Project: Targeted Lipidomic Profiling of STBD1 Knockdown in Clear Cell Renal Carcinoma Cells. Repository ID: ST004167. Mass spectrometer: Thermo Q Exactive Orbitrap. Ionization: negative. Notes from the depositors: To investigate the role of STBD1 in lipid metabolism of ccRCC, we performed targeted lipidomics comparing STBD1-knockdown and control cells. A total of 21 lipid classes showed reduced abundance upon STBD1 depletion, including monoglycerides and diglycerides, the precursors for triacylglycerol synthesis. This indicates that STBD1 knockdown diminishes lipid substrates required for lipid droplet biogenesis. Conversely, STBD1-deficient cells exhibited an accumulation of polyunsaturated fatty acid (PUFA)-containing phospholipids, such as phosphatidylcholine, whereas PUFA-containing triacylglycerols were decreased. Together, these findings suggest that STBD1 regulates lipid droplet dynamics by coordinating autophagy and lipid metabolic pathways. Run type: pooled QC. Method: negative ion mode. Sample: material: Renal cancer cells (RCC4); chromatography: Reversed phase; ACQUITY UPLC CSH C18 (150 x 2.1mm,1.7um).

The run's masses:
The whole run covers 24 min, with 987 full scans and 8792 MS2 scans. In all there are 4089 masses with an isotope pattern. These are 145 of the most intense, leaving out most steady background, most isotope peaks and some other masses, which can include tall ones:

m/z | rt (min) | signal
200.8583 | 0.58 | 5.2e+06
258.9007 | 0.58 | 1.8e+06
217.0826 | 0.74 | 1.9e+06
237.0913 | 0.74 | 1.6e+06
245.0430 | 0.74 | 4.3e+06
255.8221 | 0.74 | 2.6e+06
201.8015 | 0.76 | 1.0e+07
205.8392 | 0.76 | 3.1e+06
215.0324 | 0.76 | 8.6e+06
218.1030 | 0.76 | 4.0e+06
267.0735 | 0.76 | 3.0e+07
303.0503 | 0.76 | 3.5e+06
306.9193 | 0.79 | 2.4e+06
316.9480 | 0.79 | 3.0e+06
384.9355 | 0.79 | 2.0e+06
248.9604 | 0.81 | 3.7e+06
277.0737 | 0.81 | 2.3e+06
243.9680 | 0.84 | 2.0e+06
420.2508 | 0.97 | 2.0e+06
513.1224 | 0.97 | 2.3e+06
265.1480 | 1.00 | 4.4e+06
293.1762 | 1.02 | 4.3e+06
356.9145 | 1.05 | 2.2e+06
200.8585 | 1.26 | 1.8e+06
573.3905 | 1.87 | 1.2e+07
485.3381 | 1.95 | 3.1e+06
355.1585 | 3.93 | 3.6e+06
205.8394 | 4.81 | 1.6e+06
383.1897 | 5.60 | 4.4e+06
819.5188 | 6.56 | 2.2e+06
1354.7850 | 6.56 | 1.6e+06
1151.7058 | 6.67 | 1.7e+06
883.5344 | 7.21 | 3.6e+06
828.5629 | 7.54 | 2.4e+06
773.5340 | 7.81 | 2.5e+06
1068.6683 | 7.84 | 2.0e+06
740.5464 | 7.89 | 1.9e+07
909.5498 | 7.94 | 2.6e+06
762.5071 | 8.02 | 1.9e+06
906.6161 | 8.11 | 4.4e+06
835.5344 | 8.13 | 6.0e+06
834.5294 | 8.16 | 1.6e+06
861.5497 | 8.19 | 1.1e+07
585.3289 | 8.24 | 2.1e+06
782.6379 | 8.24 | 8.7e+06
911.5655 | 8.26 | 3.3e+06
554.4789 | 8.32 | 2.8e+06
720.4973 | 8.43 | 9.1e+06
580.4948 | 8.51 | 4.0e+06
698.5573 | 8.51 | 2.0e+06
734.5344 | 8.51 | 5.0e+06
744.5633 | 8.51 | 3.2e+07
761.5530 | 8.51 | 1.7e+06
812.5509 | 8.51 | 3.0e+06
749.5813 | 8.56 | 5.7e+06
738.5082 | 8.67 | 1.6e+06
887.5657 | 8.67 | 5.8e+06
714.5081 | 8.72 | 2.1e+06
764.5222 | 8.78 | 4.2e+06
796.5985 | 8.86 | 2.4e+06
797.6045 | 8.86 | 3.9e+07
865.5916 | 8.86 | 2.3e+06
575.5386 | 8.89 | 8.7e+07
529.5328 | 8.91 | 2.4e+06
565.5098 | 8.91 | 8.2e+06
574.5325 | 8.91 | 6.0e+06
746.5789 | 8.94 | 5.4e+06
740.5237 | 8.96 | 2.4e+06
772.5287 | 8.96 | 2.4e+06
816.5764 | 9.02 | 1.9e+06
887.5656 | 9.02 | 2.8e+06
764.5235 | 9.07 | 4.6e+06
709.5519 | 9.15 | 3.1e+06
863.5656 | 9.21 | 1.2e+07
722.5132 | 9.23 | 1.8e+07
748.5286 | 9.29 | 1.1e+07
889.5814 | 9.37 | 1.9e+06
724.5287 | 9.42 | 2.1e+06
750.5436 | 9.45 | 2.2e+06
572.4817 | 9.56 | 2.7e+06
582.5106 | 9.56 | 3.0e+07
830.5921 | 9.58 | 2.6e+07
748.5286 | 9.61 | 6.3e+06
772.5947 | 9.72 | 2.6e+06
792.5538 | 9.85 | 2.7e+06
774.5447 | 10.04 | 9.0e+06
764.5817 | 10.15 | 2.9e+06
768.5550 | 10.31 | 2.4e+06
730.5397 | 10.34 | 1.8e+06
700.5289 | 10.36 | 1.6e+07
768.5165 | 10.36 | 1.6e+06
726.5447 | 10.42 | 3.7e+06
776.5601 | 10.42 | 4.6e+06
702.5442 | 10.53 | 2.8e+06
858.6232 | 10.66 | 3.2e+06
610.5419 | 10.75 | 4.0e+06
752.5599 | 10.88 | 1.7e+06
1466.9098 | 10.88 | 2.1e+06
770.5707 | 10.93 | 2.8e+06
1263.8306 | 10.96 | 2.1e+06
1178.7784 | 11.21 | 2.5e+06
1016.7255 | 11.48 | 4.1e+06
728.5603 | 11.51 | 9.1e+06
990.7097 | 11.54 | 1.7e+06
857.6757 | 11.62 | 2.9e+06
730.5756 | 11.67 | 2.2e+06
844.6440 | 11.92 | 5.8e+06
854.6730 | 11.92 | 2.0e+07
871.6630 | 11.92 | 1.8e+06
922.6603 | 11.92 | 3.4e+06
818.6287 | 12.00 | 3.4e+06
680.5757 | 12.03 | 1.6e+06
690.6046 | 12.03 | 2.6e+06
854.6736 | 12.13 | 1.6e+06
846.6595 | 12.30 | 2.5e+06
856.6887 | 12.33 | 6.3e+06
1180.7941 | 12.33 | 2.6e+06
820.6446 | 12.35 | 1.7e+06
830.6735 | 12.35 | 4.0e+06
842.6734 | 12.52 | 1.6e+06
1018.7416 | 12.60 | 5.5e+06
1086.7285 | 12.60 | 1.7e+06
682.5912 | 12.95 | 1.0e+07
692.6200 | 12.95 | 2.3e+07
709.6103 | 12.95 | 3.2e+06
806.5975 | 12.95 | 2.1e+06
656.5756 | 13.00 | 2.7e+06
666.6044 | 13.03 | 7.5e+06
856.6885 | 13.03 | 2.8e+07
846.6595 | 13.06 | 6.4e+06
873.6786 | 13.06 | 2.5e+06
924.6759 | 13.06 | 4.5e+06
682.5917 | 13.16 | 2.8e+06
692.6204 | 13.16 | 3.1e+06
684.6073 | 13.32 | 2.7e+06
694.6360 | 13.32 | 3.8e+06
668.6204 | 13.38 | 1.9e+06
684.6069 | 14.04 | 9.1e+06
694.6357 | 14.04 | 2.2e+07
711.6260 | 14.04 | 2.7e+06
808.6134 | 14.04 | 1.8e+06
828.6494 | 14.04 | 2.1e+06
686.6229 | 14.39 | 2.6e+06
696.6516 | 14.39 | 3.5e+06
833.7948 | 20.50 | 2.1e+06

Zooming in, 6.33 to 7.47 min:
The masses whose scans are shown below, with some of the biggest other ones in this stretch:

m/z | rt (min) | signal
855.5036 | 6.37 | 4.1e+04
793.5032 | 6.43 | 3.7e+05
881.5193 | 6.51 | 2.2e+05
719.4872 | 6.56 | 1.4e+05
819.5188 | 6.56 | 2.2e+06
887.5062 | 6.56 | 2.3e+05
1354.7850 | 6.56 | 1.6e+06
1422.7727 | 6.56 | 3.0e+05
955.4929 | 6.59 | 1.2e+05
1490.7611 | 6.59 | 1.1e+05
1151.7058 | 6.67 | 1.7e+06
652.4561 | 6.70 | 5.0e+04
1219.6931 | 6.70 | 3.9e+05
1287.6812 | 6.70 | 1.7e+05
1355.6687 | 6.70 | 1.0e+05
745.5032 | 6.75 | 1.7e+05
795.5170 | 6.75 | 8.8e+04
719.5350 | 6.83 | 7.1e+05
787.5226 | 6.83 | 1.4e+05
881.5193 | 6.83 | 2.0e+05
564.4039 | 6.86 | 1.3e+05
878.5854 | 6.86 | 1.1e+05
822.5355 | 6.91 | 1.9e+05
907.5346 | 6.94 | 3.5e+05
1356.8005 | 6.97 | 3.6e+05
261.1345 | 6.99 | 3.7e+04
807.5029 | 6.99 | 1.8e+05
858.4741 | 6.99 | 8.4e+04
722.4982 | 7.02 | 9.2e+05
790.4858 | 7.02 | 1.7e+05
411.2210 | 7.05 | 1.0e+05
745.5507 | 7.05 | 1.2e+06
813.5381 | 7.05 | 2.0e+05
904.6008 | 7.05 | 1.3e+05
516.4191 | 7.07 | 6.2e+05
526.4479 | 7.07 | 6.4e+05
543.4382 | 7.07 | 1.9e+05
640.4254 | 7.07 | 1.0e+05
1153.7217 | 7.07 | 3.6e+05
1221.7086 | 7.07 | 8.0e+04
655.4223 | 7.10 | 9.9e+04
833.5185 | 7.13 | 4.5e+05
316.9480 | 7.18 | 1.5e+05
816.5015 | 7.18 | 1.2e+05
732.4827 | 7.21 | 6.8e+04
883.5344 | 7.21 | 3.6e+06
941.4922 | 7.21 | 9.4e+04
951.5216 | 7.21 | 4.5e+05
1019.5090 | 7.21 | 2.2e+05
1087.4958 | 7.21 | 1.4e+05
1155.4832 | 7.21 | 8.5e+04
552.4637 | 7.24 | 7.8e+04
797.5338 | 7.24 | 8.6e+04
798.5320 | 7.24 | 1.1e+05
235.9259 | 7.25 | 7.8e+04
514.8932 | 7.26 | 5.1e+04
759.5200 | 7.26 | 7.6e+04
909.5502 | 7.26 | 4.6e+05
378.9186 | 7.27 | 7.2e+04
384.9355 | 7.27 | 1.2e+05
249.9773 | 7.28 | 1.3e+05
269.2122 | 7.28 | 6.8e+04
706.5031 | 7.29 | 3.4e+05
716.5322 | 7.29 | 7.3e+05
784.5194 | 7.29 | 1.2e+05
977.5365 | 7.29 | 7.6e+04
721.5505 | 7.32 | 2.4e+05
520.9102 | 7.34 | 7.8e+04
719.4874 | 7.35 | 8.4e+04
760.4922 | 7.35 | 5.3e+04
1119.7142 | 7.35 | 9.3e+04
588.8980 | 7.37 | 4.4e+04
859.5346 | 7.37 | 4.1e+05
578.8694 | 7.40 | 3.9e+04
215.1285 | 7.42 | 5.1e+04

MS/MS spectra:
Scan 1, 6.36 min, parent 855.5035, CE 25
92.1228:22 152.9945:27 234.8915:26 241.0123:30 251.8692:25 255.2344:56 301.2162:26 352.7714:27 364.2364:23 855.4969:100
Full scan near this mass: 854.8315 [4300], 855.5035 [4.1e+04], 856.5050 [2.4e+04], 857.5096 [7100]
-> Level 3: PI 16:0_20:5 | C45H77O13P | [M-H]-.
Assigned peaks: 241.0123: C6H10O8P-; 855.4969: C45H76O13P- precursor

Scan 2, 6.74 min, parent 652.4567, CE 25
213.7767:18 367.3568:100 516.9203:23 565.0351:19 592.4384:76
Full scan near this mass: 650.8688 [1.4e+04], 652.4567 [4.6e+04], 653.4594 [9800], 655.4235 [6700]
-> Ion formula probably C33H67NO9P-. A better scan would help confirm this.

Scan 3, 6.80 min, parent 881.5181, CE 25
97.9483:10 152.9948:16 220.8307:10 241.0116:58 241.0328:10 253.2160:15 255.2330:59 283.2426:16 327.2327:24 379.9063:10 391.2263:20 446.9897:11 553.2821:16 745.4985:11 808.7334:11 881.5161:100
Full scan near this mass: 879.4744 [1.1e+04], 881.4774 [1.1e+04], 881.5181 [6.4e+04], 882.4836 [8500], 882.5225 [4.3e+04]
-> Fragments are those of a phosphatidylinositol. Mass fits PI 16:0_22:6, C47H79O13P, as [M-H]-.
Assigned peaks: 241.0116: C6H10O8P-; 255.2330: C16H31O2-; 283.2426: C21H31-; 327.2327: C22H31O2-; 391.2263: C19H36O6P-; 881.5161: C47H78O13P- precursor

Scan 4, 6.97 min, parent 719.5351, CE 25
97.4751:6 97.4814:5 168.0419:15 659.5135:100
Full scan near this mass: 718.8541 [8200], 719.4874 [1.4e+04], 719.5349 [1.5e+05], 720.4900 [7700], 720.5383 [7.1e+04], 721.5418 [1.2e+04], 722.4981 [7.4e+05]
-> Likely the lipid SM 32:1;O2 (C37H75N2O6P, [M+HCOO]-).
Assigned peaks: 168.0419: C8H8O4-•; 659.5135: C36H72N2O6P- (loss of C2H4O2)

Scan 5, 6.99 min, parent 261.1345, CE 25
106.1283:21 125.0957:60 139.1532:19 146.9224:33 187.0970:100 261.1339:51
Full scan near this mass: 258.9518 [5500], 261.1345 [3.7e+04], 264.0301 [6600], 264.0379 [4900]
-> Ion formula probably C12H21O6-.

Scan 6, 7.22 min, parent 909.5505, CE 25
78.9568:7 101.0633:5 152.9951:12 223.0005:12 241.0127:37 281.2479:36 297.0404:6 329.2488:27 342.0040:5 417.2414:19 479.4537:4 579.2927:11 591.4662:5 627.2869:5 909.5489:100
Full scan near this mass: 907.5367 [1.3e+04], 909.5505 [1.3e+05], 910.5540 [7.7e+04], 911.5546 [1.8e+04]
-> The fragments point to phosphatidylinositol: PI 18:1_22:5, C49H83O13P, [M-H]-.
Assigned peaks: 152.9951: C3H6O5P-; 223.0005: C6H8O7P-; 241.0127: C6H10O8P-; 281.2479: C18H33O2-; 297.0404: C16H9O6-; 329.2488: C22H33O2-; 417.2414: C21H38O6P-; 579.2927: C27H48O11P-; 909.5489: C49H82O13P- precursor

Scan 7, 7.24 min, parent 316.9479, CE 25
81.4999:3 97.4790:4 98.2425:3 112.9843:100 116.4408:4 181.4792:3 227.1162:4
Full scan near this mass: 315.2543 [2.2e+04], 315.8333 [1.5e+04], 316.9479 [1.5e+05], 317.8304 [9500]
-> Reads as inorganic or metal-containing ion. A better scan would help confirm this.

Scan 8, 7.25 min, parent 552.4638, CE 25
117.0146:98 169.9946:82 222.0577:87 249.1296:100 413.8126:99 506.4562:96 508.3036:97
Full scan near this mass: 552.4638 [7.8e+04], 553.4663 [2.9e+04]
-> Ion formula probably C33H62NO5-. Some main peaks are unassigned, so the spectrum may be mixed.

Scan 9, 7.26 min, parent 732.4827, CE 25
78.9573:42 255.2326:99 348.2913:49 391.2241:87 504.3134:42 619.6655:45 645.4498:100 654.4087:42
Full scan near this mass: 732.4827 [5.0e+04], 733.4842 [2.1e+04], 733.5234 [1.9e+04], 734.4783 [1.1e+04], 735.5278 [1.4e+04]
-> Likely formula C38H72NO10P ([M-H]-, ion C38H71NO10P-).

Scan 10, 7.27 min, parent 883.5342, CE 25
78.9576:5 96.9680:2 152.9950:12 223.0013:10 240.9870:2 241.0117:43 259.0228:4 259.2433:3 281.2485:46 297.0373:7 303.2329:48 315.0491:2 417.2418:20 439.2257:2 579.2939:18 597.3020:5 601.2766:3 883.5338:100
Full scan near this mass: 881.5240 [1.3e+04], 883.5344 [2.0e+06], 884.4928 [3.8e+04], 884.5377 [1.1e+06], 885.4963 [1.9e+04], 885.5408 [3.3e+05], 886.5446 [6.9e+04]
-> Lipid: PI 18:1_20:4 (C47H81O13P, [M-H]-). Double-bond positions are not determined.
Assigned peaks: 152.9950: C3H6O5P-; 223.0013: C6H8O7P-; 241.0117: C6H10O8P-; 259.0228: C6H12O9P-; 259.2433: C19H31-; 281.2485: C18H33O2-; 297.0373: C9H14O9P-; 303.2329: C20H31O2-; 315.0491: C9H16O10P-; 417.2418: C21H38O6P-; 439.2257: C23H36O6P-; 579.2939: C27H48O11P-; 601.2766: C29H46O11P-; 883.5338: C47H80O13P- precursor

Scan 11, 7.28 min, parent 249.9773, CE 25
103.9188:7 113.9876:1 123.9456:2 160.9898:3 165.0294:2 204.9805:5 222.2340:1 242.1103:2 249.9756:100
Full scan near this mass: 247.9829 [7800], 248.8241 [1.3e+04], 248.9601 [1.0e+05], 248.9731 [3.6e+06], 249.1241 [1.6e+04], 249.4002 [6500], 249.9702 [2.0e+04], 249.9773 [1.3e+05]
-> Reads as inorganic or metal-containing ion.

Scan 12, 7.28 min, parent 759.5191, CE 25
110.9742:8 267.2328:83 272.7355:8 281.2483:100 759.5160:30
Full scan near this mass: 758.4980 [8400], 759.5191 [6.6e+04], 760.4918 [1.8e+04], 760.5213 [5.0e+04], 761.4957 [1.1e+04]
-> Likely formula C41H77O10P ([M-H]-, ion C41H76O10P-). Class: Glycerophospholipids.
Assigned peaks: 267.2328: C17H31O2-; 281.2483: C18H33O2-; 759.5160: C41H76O10P- precursor

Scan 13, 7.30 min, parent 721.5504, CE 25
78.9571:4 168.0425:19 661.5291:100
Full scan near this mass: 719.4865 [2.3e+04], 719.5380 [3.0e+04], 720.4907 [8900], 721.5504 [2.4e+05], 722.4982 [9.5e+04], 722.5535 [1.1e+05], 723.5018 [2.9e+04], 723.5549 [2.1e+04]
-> SM 32:0;O2, C37H77N2O6P, [M+HCOO]-; sphingomyelin by its class-specific fragments. Sum composition; the individual chains are not resolved.
Assigned peaks: 168.0425: C4H11NO4P-; 661.5291: C36H74N2O6P- (loss of C2H4O2)

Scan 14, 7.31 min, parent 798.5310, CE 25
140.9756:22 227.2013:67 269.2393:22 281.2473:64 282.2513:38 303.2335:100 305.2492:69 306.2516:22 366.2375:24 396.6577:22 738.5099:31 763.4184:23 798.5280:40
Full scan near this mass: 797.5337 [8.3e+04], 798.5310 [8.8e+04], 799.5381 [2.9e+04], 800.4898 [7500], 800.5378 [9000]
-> Level 3: PC 14:0_20:4 | C42H76NO8P | [M+HCOO]-.
Assigned peaks: 227.2013: C14H27O2-; 303.2335: C20H31O2-; 305.2492: C20H33O2-; 738.5099: C41H73NO8P- (loss of C2H4O2); 798.5280: C43H77NO10P- precursor

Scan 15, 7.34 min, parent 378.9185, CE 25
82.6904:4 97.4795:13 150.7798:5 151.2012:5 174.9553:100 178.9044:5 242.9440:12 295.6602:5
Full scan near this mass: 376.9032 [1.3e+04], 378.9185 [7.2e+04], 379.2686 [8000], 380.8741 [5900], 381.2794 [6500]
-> Reads as inorganic or metal-containing ion. A better scan would help confirm this.

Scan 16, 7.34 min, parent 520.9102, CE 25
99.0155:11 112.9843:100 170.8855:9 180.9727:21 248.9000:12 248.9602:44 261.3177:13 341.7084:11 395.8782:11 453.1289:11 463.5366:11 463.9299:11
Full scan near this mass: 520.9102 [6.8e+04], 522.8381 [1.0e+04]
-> Reads as inorganic or metal-containing ion.

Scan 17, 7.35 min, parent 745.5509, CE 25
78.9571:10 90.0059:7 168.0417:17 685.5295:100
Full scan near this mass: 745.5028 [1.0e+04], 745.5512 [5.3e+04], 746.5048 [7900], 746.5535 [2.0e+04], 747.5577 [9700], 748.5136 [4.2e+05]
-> [M+HCOO]- of SM 34:2;O2, C39H77N2O6P.
Assigned peaks: 685.5295: C38H74N2O6P- (loss of C2H4O2)

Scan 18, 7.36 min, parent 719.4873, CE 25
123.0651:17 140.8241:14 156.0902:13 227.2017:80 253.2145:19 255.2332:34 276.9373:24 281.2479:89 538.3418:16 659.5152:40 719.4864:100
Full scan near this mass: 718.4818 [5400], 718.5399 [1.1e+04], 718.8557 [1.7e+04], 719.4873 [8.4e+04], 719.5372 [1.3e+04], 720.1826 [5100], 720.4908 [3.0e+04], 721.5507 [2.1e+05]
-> Likely formula C38H73O10P ([M-H]-, ion C38H72O10P-). Class: Glycerophospholipids. A better scan would help confirm this.
Assigned peaks: 227.2017: C14H27O2-; 255.2332: C16H31O2-; 281.2479: C18H33O2-; 719.4864: C38H72O10P- precursor

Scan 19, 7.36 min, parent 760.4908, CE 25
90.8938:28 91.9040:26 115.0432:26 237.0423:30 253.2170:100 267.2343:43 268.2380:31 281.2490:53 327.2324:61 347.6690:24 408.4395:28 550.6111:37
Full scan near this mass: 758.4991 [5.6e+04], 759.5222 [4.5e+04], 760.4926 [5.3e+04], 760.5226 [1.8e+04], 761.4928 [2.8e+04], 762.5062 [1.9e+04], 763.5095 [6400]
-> Likely formula C43H72NO8P ([M-H]-, ion C43H71NO8P-). Class: Glycerophospholipids. A better scan would help confirm this.
Assigned peaks: 115.0432: C8H5N-•; 253.2170: C16H29O2-; 281.2490: C18H33O2-; 327.2324: C22H31O2-

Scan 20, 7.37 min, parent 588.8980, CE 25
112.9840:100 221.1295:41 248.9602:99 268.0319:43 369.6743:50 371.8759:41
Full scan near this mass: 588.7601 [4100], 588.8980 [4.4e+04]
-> Reads as inorganic or metal-containing ion.

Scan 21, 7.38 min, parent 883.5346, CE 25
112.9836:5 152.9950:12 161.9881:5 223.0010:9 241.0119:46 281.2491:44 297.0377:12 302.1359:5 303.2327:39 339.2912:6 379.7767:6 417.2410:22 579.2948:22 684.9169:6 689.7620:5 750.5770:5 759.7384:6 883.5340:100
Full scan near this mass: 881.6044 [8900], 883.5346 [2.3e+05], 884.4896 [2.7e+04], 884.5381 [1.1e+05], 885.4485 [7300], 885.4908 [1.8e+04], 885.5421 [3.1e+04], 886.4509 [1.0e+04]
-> phosphatidylinositol; PI 18:1_20:4; C47H81O13P; [M-H]-.
Assigned peaks: 152.9950: C3H6O5P-; 223.0010: C6H8O7P-; 241.0119: C6H10O8P-; 281.2491: C18H33O2-; 297.0377: C9H14O9P-; 303.2327: C20H31O2-; 339.2912: C21H39O3-; 417.2410: C21H38O6P-; 579.2948: C27H48O11P-; 883.5340: C47H80O13P- precursor

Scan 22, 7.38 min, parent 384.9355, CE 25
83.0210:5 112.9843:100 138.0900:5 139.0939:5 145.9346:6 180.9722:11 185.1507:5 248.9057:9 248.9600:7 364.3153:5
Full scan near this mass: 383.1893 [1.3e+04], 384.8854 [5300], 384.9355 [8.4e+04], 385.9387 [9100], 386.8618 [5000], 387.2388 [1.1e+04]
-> Reads as salt cluster ion (C6O6F9Na2-).

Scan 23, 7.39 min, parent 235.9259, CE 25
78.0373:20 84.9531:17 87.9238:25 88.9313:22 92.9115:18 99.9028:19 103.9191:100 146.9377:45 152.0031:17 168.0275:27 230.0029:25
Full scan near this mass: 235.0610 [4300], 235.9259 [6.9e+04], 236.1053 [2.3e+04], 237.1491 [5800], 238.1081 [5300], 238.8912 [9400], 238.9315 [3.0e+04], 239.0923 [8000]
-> Reads as inorganic or metal-containing ion.

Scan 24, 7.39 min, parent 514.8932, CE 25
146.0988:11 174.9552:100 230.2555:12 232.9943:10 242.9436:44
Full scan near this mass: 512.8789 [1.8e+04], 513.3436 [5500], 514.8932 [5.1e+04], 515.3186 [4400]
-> Reads as inorganic or metal-containing ion.

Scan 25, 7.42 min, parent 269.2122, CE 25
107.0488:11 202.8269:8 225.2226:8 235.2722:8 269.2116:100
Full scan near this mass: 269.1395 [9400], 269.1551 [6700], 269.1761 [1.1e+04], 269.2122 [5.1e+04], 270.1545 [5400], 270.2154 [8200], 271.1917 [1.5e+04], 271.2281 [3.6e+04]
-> Ion formula probably C16H29O3-.

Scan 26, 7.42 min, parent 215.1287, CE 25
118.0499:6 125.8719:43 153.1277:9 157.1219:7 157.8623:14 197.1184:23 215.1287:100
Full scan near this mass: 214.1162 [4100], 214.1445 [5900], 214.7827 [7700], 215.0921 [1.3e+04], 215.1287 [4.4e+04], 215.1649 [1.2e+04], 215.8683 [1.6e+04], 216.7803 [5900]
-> Likely formula C11H20O4 ([M-H]-, ion C11H19O4-).

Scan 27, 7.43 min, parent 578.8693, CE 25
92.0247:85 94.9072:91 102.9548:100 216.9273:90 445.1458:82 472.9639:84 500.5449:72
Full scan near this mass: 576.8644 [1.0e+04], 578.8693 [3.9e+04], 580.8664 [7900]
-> Reads as inorganic or metal-containing ion.

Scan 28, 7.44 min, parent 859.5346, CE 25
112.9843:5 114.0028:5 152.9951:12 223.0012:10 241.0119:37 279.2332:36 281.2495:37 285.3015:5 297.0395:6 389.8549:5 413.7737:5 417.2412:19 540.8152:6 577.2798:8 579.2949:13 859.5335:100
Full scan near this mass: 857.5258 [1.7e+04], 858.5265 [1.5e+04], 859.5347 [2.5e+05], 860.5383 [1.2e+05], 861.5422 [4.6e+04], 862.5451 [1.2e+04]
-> [M-H]- of PI 18:1_18:2, C45H81O13P (rule-based lipid annotation).
Assigned peaks: 152.9951: C3H6O5P-; 223.0012: C6H8O7P-; 241.0119: C6H10O8P-; 279.2332: C18H31O2-; 297.0395: C16H9O6-; 417.2412: C21H38O6P-; 577.2798: C27H46O11P-; 579.2949: C27H48O11P-; 859.5335: C45H80O13P- precursor

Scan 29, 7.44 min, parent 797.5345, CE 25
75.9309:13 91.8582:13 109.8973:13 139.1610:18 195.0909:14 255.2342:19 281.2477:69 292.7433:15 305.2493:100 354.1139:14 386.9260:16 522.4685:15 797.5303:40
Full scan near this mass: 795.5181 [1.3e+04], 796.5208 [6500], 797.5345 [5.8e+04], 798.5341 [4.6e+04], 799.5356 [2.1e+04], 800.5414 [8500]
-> Ion formula probably C44H78O10P-.
Assigned peaks: 281.2477: C18H33O2-; 305.2493: C20H33O2-; 797.5303: C44H78O10P- precursor

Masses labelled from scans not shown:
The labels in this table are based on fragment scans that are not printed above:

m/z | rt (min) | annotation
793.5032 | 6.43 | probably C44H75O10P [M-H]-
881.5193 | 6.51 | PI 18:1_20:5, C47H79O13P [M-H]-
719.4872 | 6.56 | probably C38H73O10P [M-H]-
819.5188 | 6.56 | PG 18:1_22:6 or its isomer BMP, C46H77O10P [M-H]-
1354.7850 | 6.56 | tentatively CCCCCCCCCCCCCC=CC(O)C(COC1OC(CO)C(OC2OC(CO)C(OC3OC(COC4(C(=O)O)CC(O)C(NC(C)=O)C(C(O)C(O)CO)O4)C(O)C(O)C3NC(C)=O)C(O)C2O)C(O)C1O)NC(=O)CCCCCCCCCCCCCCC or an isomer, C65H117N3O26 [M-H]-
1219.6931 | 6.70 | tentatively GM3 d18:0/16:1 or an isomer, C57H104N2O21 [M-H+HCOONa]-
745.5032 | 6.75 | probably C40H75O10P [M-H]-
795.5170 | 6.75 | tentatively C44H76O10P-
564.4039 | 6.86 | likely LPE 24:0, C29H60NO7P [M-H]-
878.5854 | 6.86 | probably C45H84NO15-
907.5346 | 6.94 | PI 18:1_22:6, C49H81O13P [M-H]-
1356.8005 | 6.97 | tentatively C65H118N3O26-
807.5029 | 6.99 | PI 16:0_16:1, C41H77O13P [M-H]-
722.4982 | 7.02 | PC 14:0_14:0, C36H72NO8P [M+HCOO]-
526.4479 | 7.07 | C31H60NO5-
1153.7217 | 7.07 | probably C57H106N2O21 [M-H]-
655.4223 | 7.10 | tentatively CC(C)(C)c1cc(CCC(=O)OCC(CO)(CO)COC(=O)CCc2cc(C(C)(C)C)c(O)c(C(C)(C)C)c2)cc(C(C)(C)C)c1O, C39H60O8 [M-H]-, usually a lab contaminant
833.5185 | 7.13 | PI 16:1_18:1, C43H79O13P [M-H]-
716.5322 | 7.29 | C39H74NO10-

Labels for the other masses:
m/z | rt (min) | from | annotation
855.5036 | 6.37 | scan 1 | PI 16:0_20:5, C45H77O13P [M-H]-
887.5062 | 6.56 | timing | probably [M-H+HCOONa]- of the molecule that gives 819.5188 (PG 18:1_22:6 or its isomer BMP)
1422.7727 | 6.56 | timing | probably [M-H+HCOONa]- of the molecule that gives 1354.7850 (C65H117N3O26)
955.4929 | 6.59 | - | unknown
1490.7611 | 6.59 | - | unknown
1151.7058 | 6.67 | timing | probably [M-H]- of the molecule that gives 1219.6931 (tentatively GM3 d18:0/16:1 or an isomer)
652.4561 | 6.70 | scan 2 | tentatively C33H67NO9P-
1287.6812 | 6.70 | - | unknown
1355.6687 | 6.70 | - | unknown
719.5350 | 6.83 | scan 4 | likely SM 32:1;O2, C37H75N2O6P [M+HCOO]-
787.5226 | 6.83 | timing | probably [M+HCOO+HCOONa]- of the molecule that gives 719.5350 (likely SM 32:1;O2)
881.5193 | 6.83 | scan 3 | PI 16:0_22:6, C47H79O13P [M-H]-
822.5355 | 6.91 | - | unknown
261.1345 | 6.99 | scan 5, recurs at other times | tentatively C12H21O6- (perhaps background, or a peak's tail)
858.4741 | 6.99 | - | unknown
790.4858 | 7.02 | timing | probably [M+HCOO+HCOONa]- of the molecule that gives 722.4982 (PC 14:0_14:0)
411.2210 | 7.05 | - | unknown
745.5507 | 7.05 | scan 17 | SM 34:2;O2, C39H77N2O6P [M+HCOO]-
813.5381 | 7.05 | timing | probably [M+HCOO+HCOONa]- of the molecule that gives 745.5507 (SM 34:2;O2)
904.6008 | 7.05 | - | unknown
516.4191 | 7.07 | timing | probably [M+Cl]- of the molecule that gives 526.4479 (C30H59NO3)
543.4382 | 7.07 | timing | probably [M+NO3]- of the molecule that gives 526.4479 (C30H59NO3)
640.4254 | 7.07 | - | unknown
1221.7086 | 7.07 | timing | probably [M-H+HCOONa]- of the molecule that gives 1153.7217 (C57H106N2O21)
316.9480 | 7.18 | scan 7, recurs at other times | probably an inorganic or metal-containing ion (perhaps background, or a peak's tail)
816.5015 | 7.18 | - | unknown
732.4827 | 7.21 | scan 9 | probably C38H72NO10P [M-H]-
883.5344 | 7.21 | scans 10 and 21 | PI 18:1_20:4, C47H81O13P [M-H]-
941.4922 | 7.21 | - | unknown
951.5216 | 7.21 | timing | probably [M-H+HCOONa]- of the molecule that gives 883.5344 (PI 18:1_20:4)
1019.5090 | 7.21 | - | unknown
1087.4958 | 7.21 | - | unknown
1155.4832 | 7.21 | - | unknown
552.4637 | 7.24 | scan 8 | tentatively C33H62NO5- (the spectrum may be mixed)
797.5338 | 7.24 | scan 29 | tentatively C44H78O10P-
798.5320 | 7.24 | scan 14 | PC 14:0_20:4, C42H76NO8P [M+HCOO]-
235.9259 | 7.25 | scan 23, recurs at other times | probably an inorganic or metal-containing ion (perhaps background, or a peak's tail)
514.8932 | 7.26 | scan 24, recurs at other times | probably an inorganic or metal-containing ion (perhaps background, or a peak's tail)
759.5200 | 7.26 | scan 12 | probably C41H77O10P [M-H]-
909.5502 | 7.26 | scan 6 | PI 18:1_22:5, C49H83O13P [M-H]-
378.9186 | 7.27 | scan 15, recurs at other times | probably an inorganic or metal-containing ion (perhaps background, or a peak's tail)
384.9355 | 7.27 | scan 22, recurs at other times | probably a salt cluster ion (perhaps background, or a peak's tail)
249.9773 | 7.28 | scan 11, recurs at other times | probably an inorganic or metal-containing ion (perhaps background, or a peak's tail)
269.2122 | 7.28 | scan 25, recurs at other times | tentatively C16H29O3- (perhaps background, or a peak's tail)
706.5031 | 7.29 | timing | probably [M+Cl]- of the molecule that gives 716.5322 (C38H73NO8)
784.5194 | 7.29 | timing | probably [M+HCOO+HCOONa]- of the molecule that gives 716.5322 (C38H73NO8)
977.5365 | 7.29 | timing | probably [M-H+HCOONa]- of the molecule that gives 909.5502 (PI 18:1_22:5)
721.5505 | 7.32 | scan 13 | SM 32:0;O2, C37H77N2O6P [M+HCOO]-
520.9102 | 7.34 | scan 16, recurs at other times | probably an inorganic or metal-containing ion (perhaps background, or a peak's tail)
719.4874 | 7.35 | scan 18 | probably C38H73O10P [M-H]-
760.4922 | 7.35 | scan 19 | probably C43H72NO8P [M-H]-
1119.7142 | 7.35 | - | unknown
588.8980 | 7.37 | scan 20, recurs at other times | probably an inorganic or metal-containing ion (perhaps background, or a peak's tail)
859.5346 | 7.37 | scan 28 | PI 18:1_18:2, C45H81O13P [M-H]-
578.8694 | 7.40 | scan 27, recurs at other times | probably an inorganic or metal-containing ion (perhaps background, or a peak's tail)
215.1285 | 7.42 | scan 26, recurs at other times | probably C11H20O4 [M-H]- (perhaps background, or a peak's tail)

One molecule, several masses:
- At 6.56 min, 2 masses probably come from one molecule, PG 18:1_22:6 or its isomer BMP (C46H77O10P): 819.5188 [M-H]- and 887.5062 [M-H+HCOONa]-.
- At 6.56 min, 2 masses probably come from one molecule, tentatively CCCCCCCCCCCCCC=CC(O)C(COC1OC(CO)C(OC2OC(CO)C(OC3OC(COC4(C(=O)O)CC(O)C(NC(C)=O)C(C(O)C(O)CO)O4)C(O)C(O)C3NC(C)=O)C(O)C2O)C(O)C1O)NC(=O)CCCCCCCCCCCCCCC or an isomer (C65H117N3O26): 1354.7850 [M-H]- and 1422.7727 [M-H+HCOONa]-.
- At 6.70 min, 2 masses probably come from one molecule, tentatively GM3 d18:0/16:1 or an isomer (C57H104N2O21): 1219.6931 [M-H+HCOONa]- and 1151.7058 [M-H]-.
- At 6.83 min, 2 masses probably come from one molecule, likely SM 32:1;O2 (C37H75N2O6P): 719.5350 [M+HCOO]- and 787.5226 [M+HCOO+HCOONa]-.
- At 7.02 min, 2 masses probably come from one molecule, PC 14:0_14:0 (C36H72NO8P): 722.4982 [M+HCOO]- and 790.4858 [M+HCOO+HCOONa]-.
- At 7.05 min, 2 masses probably come from one molecule, SM 34:2;O2 (C39H77N2O6P): 745.5507 [M+HCOO]- and 813.5381 [M+HCOO+HCOONa]-.
- At 7.07 min, 2 masses probably come from one molecule, C57H106N2O21: 1153.7217 [M-H]- and 1221.7086 [M-H+HCOONa]-.
- At 7.07 min, 3 masses probably come from one molecule, C30H59NO3: 526.4479 [M+HCOO]-, 516.4191 [M+Cl]- and 543.4382 [M+NO3]-.
- At 7.21 min, 2 masses probably come from one molecule, PI 18:1_20:4 (C47H81O13P): 883.5344 [M-H]- and 951.5216 [M-H+HCOONa]-.
- At 7.26 min, 2 masses probably come from one molecule, PI 18:1_22:5 (C49H83O13P): 909.5502 [M-H]- and 977.5365 [M-H+HCOONa]-.
- At 7.29 min, 3 masses probably come from one molecule, C38H73NO8: 716.5322 [M+HCOO]-, 706.5031 [M+Cl]- and 784.5194 [M+HCOO+HCOONa]-.